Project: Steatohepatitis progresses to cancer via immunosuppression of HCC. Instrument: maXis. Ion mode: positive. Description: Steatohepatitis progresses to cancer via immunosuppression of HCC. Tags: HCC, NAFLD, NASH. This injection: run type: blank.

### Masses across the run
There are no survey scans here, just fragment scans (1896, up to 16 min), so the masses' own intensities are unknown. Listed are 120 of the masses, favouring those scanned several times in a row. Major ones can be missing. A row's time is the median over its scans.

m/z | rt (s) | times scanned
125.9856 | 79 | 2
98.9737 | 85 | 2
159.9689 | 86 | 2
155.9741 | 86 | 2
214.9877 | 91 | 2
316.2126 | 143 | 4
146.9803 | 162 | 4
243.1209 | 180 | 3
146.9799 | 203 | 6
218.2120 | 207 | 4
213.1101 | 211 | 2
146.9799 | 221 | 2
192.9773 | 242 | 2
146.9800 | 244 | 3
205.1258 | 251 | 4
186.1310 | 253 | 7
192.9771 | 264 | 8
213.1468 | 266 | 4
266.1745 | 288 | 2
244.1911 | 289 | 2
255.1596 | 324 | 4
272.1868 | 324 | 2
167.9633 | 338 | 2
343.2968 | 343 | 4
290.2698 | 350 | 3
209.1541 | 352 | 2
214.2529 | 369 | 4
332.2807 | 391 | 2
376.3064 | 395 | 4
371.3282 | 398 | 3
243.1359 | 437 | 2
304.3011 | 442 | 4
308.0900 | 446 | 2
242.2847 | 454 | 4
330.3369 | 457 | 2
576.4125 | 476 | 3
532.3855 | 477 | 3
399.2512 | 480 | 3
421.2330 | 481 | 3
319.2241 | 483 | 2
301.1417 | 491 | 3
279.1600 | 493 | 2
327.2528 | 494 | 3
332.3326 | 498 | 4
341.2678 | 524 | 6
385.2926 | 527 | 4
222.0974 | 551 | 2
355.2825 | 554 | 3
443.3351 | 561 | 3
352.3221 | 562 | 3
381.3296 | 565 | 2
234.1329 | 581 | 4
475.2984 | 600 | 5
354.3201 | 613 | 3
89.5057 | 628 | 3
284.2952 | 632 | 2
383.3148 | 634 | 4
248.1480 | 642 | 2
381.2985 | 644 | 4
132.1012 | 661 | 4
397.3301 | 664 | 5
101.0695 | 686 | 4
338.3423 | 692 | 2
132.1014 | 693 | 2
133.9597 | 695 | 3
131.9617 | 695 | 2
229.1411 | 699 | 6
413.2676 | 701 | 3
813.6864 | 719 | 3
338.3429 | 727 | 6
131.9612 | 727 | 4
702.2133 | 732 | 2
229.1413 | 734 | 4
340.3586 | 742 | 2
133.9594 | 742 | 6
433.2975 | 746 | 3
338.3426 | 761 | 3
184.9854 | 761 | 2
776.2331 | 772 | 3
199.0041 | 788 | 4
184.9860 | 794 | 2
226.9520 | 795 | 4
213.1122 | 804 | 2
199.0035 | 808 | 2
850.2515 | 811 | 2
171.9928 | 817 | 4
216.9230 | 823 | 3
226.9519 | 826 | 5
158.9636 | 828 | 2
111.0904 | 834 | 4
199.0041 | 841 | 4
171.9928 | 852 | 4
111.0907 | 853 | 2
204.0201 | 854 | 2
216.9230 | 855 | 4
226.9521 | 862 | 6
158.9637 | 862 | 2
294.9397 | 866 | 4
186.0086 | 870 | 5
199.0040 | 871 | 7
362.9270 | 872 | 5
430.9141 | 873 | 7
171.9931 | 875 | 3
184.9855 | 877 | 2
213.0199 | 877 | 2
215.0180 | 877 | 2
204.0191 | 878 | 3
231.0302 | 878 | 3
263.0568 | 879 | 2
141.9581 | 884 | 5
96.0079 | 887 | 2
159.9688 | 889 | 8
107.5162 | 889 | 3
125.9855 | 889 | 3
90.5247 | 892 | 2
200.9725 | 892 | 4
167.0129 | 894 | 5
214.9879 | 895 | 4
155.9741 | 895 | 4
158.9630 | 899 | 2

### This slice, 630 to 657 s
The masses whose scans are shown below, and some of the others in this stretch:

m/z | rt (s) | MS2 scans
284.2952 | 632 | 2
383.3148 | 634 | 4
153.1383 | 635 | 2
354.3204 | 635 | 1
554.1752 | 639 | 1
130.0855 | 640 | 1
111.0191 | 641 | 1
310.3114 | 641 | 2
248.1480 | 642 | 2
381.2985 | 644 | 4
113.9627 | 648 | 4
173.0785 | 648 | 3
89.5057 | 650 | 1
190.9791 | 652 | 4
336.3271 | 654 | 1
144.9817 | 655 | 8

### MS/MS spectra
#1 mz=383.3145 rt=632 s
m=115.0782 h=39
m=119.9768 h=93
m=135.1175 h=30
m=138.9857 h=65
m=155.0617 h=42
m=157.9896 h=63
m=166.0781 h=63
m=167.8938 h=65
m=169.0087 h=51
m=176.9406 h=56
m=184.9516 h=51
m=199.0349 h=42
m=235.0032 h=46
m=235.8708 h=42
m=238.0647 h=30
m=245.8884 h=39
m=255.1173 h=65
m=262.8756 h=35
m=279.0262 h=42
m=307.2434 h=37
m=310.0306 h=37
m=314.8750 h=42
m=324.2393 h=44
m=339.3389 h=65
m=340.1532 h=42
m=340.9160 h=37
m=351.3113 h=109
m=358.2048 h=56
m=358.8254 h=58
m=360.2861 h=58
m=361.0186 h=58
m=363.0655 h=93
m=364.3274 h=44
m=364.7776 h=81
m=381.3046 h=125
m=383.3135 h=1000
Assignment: Precursor loses C3H9N to 324.2393.

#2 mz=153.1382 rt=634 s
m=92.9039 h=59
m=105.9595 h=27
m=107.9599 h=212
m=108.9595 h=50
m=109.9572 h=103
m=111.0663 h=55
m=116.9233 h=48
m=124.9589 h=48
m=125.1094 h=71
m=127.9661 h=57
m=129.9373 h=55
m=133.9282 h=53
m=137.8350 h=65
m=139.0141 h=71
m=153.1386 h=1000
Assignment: Best ion formula, uncertain: C9H17N2+. This scan alone may not settle the call.

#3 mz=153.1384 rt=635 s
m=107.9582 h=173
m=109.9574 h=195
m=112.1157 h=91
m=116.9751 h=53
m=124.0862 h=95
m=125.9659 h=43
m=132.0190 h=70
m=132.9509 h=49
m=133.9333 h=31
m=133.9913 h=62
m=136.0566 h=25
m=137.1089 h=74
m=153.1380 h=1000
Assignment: Best ion formula, uncertain: C9H17N2+. This scan alone may not settle the call.

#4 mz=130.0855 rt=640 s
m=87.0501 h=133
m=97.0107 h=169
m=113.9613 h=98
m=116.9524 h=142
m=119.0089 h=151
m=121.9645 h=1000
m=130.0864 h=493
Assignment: Best ion formula, uncertain: C6H12NO2+. Much of the strong signal is not assigned to this ion.

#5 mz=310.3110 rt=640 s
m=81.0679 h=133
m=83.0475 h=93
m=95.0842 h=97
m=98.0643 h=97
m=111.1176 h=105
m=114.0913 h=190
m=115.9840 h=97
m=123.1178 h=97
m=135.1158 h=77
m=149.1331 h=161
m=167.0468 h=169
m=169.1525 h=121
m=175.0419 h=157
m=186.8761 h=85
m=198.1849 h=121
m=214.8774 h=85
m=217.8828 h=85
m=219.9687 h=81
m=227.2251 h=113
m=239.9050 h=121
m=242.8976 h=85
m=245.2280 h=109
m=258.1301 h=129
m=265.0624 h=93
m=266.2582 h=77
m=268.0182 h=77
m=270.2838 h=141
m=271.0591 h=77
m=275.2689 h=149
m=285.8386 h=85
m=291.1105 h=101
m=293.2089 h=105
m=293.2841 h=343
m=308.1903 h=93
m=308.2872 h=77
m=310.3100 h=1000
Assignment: Best ion formula, uncertain: C20H40NO+.

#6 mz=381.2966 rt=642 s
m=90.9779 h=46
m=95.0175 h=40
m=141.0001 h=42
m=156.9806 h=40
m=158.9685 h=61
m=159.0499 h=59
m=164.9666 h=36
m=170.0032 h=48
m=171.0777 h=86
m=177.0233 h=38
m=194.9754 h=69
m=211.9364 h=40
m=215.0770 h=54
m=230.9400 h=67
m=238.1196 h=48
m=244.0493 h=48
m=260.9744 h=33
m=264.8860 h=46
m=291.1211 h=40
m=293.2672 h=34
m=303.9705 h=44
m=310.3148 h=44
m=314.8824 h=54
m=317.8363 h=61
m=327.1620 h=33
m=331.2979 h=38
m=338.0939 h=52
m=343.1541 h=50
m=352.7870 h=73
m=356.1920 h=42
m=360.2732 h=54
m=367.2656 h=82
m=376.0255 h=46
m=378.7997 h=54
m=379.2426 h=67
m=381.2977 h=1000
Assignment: Best ion formula, uncertain: C21H42NaO4+. This scan alone may not settle the call.

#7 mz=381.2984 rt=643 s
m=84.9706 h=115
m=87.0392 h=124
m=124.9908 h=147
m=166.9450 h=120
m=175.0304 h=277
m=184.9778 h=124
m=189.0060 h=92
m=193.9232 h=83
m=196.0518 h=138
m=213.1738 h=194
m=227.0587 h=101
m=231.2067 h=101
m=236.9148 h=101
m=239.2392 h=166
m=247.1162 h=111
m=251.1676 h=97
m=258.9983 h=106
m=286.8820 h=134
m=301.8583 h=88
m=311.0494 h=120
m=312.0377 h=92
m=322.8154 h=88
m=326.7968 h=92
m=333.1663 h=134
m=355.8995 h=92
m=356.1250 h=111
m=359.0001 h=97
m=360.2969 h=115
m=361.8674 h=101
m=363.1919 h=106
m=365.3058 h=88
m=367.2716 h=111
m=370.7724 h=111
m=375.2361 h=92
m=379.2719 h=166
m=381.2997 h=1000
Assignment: Best ion formula, uncertain: C21H42NaO4+. This scan alone may not settle the call. Much of the strong signal is not assigned to this ion.

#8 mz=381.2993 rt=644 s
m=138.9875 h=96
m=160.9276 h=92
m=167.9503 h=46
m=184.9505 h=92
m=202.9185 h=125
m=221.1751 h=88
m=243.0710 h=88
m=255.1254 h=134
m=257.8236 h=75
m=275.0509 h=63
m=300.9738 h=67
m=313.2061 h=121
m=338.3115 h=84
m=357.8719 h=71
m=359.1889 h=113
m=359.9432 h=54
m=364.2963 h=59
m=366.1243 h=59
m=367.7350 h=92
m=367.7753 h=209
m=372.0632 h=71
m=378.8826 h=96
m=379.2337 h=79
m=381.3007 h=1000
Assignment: Best ion formula, uncertain: C21H42NaO4+. This scan alone may not settle the call.

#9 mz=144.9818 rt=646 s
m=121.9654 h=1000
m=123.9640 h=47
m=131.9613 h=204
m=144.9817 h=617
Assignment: Likely inorganic or metal-containing ion.

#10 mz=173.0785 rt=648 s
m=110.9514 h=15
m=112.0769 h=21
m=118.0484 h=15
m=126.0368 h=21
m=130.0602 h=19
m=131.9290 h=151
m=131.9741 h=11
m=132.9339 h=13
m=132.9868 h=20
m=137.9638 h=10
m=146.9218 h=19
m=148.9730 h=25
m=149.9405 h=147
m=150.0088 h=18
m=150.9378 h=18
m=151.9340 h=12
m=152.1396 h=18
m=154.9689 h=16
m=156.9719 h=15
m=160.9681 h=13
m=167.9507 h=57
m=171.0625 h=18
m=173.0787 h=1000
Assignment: Unassigned.

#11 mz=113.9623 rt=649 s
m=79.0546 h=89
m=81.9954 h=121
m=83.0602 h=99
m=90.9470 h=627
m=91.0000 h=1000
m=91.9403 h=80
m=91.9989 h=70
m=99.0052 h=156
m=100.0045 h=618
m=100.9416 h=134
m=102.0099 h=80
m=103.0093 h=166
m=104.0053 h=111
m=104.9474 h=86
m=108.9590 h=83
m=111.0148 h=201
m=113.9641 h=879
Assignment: Not annotated.

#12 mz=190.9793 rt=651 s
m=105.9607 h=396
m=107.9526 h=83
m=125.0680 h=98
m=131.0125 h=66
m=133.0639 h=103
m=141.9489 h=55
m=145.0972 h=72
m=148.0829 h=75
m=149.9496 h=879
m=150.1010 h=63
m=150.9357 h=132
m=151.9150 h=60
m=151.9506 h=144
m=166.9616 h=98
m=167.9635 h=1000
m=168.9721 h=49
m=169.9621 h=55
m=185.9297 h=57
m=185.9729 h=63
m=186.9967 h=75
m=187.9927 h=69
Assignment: Likely inorganic or metal-containing ion.

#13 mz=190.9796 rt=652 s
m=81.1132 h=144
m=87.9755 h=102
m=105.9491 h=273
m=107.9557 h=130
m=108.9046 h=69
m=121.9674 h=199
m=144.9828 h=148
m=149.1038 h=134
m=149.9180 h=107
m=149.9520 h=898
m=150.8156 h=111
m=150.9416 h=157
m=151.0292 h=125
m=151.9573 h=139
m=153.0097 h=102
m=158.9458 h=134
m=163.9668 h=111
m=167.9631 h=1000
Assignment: Likely inorganic or metal-containing ion. This scan alone may not settle the call.

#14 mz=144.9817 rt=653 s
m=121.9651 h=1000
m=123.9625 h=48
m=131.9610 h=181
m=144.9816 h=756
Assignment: Likely inorganic or metal-containing ion.

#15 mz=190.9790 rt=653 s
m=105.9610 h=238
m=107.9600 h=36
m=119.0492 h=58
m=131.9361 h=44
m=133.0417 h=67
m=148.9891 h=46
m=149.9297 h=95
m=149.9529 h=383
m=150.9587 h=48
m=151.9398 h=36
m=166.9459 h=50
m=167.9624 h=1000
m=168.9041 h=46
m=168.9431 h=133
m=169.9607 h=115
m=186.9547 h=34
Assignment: Likely inorganic or metal-containing ion.

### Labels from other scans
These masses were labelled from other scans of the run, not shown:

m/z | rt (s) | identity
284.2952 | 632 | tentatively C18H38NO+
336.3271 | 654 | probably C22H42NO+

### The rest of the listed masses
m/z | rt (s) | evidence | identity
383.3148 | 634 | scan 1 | unassigned
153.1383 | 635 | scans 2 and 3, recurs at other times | tentatively C9H17N2+ (perhaps background, or a peak's tail)
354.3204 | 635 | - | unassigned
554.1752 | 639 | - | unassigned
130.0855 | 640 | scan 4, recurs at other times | tentatively C6H12NO2+ (the spectrum may be mixed) (perhaps background, or a peak's tail)
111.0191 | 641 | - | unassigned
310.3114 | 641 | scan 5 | tentatively C20H40NO+
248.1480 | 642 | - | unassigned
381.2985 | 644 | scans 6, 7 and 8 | tentatively C21H42NaO4+
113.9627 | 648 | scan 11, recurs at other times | unassigned (perhaps background, or a peak's tail)
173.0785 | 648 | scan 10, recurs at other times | unassigned (perhaps background, or a peak's tail)
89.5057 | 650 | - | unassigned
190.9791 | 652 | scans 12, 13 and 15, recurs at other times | probably an inorganic or metal-containing ion (perhaps background, or a peak's tail)
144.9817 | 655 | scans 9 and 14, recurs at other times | probably an inorganic or metal-containing ion (perhaps background, or a peak's tail)